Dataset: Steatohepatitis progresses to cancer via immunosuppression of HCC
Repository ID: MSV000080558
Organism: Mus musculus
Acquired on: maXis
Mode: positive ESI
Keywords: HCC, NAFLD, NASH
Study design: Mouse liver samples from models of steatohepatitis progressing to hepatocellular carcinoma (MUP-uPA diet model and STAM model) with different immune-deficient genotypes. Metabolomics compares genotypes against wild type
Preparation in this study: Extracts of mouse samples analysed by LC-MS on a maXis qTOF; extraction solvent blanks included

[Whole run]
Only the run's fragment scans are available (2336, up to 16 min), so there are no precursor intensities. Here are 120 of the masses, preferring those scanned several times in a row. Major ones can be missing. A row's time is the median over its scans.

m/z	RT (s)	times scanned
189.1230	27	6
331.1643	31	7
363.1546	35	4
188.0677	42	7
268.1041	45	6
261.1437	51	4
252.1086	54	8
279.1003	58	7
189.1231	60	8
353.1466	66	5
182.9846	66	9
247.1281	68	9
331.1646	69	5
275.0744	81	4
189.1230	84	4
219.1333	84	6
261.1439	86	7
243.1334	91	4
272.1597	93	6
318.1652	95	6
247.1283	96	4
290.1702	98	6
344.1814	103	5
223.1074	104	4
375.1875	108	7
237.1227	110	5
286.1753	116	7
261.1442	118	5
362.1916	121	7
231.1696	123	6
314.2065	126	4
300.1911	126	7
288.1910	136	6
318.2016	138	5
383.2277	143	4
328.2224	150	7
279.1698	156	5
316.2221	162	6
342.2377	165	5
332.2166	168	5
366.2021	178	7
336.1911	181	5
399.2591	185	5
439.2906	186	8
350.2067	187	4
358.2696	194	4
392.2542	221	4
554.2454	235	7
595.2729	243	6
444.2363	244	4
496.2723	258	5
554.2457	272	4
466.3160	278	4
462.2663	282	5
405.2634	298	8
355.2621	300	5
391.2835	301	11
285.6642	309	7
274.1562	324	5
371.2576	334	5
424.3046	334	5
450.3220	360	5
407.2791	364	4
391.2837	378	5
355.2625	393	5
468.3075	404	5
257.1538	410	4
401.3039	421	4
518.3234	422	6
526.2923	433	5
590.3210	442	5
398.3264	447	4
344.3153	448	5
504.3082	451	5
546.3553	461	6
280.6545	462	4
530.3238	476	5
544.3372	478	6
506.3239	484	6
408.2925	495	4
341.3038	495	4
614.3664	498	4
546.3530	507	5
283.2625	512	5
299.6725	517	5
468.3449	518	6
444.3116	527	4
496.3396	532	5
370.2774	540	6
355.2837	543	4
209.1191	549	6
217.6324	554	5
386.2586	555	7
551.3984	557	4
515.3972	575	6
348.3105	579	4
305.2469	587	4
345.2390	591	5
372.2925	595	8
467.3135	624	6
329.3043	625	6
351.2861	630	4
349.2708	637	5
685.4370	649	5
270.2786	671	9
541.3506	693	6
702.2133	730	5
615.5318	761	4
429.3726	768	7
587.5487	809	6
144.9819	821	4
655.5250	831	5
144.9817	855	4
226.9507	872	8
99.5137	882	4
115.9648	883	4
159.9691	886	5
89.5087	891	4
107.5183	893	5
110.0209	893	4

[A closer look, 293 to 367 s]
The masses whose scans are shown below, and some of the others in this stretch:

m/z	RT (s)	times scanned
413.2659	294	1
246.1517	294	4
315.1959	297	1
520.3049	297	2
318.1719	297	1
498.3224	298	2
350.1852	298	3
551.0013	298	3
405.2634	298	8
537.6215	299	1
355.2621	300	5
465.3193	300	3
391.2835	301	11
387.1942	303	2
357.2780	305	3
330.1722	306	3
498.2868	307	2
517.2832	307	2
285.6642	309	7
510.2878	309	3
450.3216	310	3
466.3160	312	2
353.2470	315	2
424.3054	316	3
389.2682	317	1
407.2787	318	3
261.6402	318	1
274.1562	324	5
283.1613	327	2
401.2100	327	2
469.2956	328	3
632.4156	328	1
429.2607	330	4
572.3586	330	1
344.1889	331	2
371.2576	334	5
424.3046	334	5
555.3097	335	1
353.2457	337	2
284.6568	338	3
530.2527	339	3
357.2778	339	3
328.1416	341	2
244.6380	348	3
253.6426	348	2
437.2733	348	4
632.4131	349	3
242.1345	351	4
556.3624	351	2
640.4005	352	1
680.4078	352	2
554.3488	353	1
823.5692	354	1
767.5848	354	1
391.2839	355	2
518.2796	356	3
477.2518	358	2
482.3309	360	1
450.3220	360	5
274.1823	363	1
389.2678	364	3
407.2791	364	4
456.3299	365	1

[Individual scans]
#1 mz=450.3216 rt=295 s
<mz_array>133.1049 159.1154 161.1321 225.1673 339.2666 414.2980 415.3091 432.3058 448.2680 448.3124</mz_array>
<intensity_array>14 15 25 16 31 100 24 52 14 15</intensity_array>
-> Ion formula C26H44NO5+; adduct and structure open.

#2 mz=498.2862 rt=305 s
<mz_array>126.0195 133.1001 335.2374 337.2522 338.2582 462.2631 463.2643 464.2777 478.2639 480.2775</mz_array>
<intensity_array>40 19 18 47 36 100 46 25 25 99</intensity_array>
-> Ion C26H44NO6S+, likely [M+H]+ of C26H43NO6S; structure open.

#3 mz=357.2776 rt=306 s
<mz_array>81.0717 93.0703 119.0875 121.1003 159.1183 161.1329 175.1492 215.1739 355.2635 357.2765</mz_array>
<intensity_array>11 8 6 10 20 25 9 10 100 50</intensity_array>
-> Ion formula C24H37O2+; adduct and structure open.

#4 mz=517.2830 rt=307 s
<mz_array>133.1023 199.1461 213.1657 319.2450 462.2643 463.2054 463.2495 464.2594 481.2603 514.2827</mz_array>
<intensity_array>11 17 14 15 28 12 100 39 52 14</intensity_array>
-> Ion C26H45O8S+, likely [M+H]+ of C26H44O8S; structure open. (p = 0.78).
Candidates for C26H44O8S [M+H]+, with the chance of each: CC(CCC(=O)OCCS(=O)(=O)O)C1CCC2C3C(O)CC4CC(O)CCC4(C)C3CC(O)C12C 0.22 | other 0.78
Annotated peaks: m/z 319.2450 C21H35S+ | m/z 463.2495 C26H39O5S+ (3 H2O lost) | m/z 464.2594 C26H40O5S+• | m/z 481.2603 C26H41O6S+ (2 H2O lost)

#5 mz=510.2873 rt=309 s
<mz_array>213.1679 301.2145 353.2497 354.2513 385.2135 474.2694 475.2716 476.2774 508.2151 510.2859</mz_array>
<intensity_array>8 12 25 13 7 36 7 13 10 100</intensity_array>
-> Tentative composition C27H44NO6S+.

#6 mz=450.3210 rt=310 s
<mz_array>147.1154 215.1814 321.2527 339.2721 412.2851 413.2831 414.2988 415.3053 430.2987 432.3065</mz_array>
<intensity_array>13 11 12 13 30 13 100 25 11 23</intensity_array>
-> Tentatively glycodeoxycholic acid, CC(CCC(=O)NCC(=O)O)C1CCC2C3CCC4CC(O)CCC4(C)C3CC(O)C12C (C26H43NO5, [M+H]+).

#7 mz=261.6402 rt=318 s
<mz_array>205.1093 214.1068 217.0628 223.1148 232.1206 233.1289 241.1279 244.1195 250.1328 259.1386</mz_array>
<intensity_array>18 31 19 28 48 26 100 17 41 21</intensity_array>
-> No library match. Formula: undetermined.

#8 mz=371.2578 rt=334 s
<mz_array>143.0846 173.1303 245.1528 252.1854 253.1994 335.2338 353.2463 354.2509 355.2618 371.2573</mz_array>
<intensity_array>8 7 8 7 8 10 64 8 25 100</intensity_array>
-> Ion formula C24H35O3+; adduct and structure open. This scan alone may not settle the call. (p = 0.96).
Annotated peaks: m/z 143.0846 C11H11+ | m/z 245.1528 C16H21O2+ | m/z 353.2463 C24H33O2+ (H2O lost) | m/z 371.2573 precursor

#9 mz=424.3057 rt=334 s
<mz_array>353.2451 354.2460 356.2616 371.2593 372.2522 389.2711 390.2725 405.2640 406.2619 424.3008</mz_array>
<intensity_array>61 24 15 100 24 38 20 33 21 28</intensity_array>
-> Ion formula C24H42NO5+; adduct and structure open.

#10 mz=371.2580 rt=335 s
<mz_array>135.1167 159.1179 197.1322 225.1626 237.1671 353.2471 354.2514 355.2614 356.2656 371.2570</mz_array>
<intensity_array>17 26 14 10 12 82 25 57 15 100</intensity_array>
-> Ion formula C24H35O3+; adduct and structure open.

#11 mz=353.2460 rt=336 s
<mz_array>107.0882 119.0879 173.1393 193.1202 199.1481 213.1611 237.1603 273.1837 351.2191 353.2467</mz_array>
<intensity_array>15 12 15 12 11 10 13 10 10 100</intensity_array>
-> Tentative composition C24H33O2+. This scan alone may not settle the call.

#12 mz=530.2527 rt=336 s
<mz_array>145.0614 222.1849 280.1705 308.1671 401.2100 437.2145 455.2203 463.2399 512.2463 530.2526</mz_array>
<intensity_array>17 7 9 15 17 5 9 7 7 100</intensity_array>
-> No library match. Formula: undetermined. Mass differences fit C2H5NO2 to 455.2203, C5H7NO3 to 401.2100.

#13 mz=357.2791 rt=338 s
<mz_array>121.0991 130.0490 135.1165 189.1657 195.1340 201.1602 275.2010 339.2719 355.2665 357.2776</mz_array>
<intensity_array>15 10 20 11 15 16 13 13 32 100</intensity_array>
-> Tentative composition C24H37O2+.

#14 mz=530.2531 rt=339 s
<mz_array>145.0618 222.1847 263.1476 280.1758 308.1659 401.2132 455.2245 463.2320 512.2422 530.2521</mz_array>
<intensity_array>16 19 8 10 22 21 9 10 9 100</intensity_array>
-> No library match. Formula candidates: C27H41NNaO6S+, score 0.19. Mass differences fit H2O to 512.2422, C5H7NO3 to 401.2132.

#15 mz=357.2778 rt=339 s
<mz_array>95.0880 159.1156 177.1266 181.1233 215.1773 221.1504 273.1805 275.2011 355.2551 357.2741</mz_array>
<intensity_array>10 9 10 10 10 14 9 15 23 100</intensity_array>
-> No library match. Formula: undetermined.

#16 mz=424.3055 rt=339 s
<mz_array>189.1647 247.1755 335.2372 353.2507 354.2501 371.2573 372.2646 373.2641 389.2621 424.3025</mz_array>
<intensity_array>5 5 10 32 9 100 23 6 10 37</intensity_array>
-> Likely 3-Dehydrocholic acid, CC(CCC(=O)O)C1CCC2C3C(O)CC4CC(=O)CCC4(C)C3CC(O)C12C or a close isomer (C24H38O5, [M+NH4]+). This scan alone may not settle the call. (p = 0.82).
Candidates for C24H38O5 [M+NH4]+, with the chance of each: 3-Dehydrocholic acid, CC(CCC(=O)O)C1CCC2C3C(O)CC4CC(=O)CCC4(C)C3CC(O)C12C 0.35 | other 0.65
Annotated peaks: m/z 189.1647 C14H21+ | m/z 335.2372 C24H31O+ | m/z 371.2573 C24H35O3+ (2 H2O + NH3 lost) | m/z 372.2646 C24H36O3+• | m/z 424.3025 precursor

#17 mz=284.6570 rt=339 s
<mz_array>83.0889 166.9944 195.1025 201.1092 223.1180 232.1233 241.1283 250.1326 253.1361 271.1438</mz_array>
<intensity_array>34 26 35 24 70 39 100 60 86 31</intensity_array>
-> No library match. Formula: undetermined.

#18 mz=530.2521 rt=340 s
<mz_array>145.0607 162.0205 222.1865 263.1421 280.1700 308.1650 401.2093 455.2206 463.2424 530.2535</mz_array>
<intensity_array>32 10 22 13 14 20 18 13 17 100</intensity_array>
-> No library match. Formula candidates: C24H40N3O8S+, score 0.15. Mass differences fit C2H5NO2 to 455.2206, C5H7NO3 to 401.2093. Small ions: 145.0607 C5H9N2O3+.

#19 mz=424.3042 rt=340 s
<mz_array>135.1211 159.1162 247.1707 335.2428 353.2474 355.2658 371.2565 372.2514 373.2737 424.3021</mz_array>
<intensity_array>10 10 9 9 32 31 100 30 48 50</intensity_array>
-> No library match. Formula: undetermined. Small ions: 159.1162 C12H15+.

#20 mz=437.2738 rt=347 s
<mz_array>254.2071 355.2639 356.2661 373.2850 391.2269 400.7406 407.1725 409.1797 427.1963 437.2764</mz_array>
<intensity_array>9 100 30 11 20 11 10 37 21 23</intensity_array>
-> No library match. Formula: undetermined.

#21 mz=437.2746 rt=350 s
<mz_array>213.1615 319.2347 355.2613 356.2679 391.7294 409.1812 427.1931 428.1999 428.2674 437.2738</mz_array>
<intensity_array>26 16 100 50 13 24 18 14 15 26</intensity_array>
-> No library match. Formula: undetermined.

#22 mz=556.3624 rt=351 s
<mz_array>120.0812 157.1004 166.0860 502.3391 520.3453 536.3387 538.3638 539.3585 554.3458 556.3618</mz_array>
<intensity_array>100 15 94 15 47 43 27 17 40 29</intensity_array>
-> [M+H]+ of C33H49NO6; a weak lead is Phe-CA, CC(CCC(=O)NC(Cc1ccccc1)C(=O)O)C1CCC2C3C(O)CC4CC(O)CCC4(C)C3CC(O)C12C or something close to it.

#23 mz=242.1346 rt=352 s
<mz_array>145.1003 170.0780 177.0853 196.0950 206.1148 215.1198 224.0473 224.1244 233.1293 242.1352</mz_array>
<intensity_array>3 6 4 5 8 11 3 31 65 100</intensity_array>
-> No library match. Formula: undetermined. Mass differences fit H2O to 224.1244, 2 H2O to 206.1148.

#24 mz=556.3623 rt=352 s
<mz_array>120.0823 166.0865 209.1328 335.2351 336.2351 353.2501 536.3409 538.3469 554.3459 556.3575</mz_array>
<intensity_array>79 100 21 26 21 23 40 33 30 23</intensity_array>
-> [M+H]+ of C33H49NO6; a weak lead is Phe-CA, CC(CCC(=O)NC(Cc1ccccc1)C(=O)O)C1CCC2C3C(O)CC4CC(O)CCC4(C)C3CC(O)C12C or something close to it.

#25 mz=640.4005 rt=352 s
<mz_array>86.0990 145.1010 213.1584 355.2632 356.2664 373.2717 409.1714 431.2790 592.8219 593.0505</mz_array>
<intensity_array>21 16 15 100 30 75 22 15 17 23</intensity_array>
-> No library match. Formula: undetermined. Small ions: 145.1010 C11H13+.

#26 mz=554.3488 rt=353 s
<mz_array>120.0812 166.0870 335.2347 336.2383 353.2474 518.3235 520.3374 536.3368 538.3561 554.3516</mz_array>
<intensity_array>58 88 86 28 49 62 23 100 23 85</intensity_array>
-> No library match. Formula: undetermined. Small ions: 166.0870 C9H12NO2+, 120.0812 C8H10N+.

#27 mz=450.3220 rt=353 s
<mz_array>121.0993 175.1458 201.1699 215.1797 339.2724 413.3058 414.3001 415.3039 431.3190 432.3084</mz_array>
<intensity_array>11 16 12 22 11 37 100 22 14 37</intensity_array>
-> [M+H]+ of C26H43NO5; a weak lead is Glycoursodeoxycholic acid, CC(CCC(=O)NCC(=O)O)C1CCC2C3C(O)CC4CC(O)CCC4(C)C3CCC12C or something close to it.

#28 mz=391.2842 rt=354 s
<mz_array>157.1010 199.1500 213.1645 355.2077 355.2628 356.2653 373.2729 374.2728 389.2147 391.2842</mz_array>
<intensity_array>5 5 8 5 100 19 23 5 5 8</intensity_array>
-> Ion formula C24H39O4+; adduct and structure open. This scan alone may not settle the call. (p = 0.98).
Annotated peaks: m/z 157.1010 C12H13+ | m/z 213.1645 C16H21+ | m/z 355.2628 C24H35O2+ (2 H2O lost) | m/z 373.2729 C24H37O3+ (H2O lost) | m/z 391.2842 precursor

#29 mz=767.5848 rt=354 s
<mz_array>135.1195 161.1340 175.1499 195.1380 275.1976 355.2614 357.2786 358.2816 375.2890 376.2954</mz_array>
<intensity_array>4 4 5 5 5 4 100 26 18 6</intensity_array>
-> Tentative composition C48H79O7+. The call may need more than this one scan. (p = 0.56).
Annotated peaks: m/z 195.1380 C12H19O2+ | m/z 357.2786 C24H37O2+ | m/z 375.2890 C24H39O3+

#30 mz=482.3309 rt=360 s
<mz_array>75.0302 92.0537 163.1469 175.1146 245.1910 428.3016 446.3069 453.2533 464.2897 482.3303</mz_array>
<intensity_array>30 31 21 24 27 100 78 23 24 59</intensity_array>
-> Tentative composition C27H48NO4S+. This scan alone may not settle the call.

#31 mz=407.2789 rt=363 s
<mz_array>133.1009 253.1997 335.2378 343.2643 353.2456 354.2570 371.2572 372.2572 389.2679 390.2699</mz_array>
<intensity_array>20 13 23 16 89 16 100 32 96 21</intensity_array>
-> Ion formula C24H39O5+; adduct and structure open. This scan alone may not settle the call. (p = 0.98).
Annotated peaks: m/z 133.1009 C10H13+ | m/z 335.2378 C24H31O+ | m/z 343.2643 C23H35O2+ (CH2O2 + H2O lost) | m/z 354.2570 C24H34O2+• | m/z 371.2572 C24H35O3+ (2 H2O lost) | m/z 389.2679 C24H37O4+ (H2O lost)

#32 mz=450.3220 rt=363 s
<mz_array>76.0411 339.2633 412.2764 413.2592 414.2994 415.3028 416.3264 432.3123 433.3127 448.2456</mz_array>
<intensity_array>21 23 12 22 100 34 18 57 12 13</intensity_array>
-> [M+H]+ of C26H43NO5; a weak lead is Glycohyodeoxycholic acid, CC(CCC(=O)NCC(=O)O)C1CCC2C3CC(O)C4CC(O)CCC4(C)C3CCC12C or something close to it. (p = 0.68).
Annotated peaks: m/z 414.2994 C26H40NO3+ (2 H2O lost) | m/z 432.3123 C26H42NO4+ (H2O lost)

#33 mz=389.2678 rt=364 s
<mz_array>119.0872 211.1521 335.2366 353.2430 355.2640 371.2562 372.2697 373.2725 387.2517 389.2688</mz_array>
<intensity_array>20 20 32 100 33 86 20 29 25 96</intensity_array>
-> Ion formula C24H37O4+; adduct and structure open.

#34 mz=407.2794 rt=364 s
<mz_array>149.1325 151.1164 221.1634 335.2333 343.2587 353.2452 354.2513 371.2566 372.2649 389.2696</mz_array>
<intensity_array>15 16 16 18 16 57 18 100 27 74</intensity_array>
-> Ion C24H39O5+, likely [M+H]+ of C24H38O5; structure open. (p = 0.80).
Annotated peaks: m/z 149.1325 C11H17+ | m/z 371.2566 C24H35O3+ (2 H2O lost) | m/z 372.2649 C24H36O3+• | m/z 389.2696 C24H37O4+ (H2O lost)

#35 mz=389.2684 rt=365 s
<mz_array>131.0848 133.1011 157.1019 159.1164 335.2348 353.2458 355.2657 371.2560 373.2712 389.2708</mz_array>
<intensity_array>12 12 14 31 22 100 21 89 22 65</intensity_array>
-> Appears at about the same time as scan 34, and the two masses fit one molecule, C24H38O5, as [M+H]+ there and [M+H-H2O]+ here. That would make the ion C24H37O4+.

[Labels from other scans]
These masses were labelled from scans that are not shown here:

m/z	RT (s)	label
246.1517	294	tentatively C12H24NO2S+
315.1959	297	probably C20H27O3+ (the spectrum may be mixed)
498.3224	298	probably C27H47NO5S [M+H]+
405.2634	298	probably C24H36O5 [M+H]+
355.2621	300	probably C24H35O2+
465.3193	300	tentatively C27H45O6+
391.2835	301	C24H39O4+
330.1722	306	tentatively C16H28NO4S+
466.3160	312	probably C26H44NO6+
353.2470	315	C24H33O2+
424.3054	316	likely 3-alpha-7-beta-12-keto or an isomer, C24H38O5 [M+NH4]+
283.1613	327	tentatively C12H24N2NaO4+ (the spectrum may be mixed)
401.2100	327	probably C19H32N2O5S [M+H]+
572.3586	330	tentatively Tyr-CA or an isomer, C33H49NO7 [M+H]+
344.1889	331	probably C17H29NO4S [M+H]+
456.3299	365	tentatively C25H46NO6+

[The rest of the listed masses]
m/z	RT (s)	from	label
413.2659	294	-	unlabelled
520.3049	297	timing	probably [M+Na]+ of the molecule that gives 498.3224 (C27H47NO5S)
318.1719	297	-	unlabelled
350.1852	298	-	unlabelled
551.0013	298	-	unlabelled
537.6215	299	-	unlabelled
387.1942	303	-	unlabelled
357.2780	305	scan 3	probably C24H37O2+
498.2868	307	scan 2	probably C26H43NO6S [M+H]+
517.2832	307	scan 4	probably C26H44O8S [M+H]+
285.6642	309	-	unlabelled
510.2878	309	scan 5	tentatively C27H44NO6S+
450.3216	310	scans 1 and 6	tentatively glycodeoxycholic acid, C26H43NO5 [M+H]+
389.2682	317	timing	probably [M+H-H2O]+ of the molecule that gives 424.3054 (likely 3-alpha-7-beta-12-keto or an isomer)
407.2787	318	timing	probably [M+H]+ of the molecule that gives 424.3054 (likely 3-alpha-7-beta-12-keto or an isomer)
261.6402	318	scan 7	unlabelled
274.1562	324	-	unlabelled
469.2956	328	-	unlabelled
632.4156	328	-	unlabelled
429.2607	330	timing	probably [M+Na]+ of the molecule that gives 424.3046 (likely 3-Dehydrocholic acid or an isomer)
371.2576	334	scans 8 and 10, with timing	probably [M+H-2H2O]+ of the molecule that gives 424.3046 (likely 3-Dehydrocholic acid or an isomer)
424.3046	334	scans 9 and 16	likely 3-Dehydrocholic acid or an isomer, C24H38O5 [M+NH4]+
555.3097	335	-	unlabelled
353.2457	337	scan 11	tentatively C24H33O2+
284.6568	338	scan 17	unlabelled
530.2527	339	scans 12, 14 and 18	unlabelled
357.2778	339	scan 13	tentatively C24H37O2+
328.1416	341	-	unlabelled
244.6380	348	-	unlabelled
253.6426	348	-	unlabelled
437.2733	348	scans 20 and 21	unlabelled
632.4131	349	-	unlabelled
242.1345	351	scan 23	unlabelled
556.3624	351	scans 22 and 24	tentatively Phe-CA or an isomer, C33H49NO6 [M+H]+
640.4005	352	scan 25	unlabelled
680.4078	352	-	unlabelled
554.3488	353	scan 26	unlabelled
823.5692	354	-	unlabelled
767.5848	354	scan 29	tentatively C48H79O7+
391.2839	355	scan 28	probably C24H39O4+
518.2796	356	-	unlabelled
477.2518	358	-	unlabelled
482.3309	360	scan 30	tentatively C27H48NO4S+
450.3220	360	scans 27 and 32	tentatively Glycoursodeoxycholic acid or an isomer, C26H43NO5 [M+H]+
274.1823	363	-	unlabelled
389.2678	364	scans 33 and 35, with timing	probably [M+H-H2O]+ of the molecule that gives 407.2791 (C24H38O5)
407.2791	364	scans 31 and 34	probably C24H38O5 [M+H]+

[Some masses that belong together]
- At 298 s, 2 masses probably come from one molecule, C27H47NO5S: 498.3224 [M+H]+ and 520.3049 [M+Na]+.
- At 316 s, 3 masses probably come from one molecule, likely 3-alpha-7-beta-12-keto or an isomer (C24H38O5): 424.3054 [M+NH4]+, 407.2787 [M+H]+ and 389.2682 [M+H-H2O]+.
- At 334 s, 3 masses probably come from one molecule, likely 3-Dehydrocholic acid or an isomer (C24H38O5): 424.3046 [M+NH4]+, 429.2607 [M+Na]+ and 371.2576 [M+H-2H2O]+.
- At 364 s, 2 masses probably come from one molecule, C24H38O5: 407.2791 [M+H]+ and 389.2678 [M+H-H2O]+.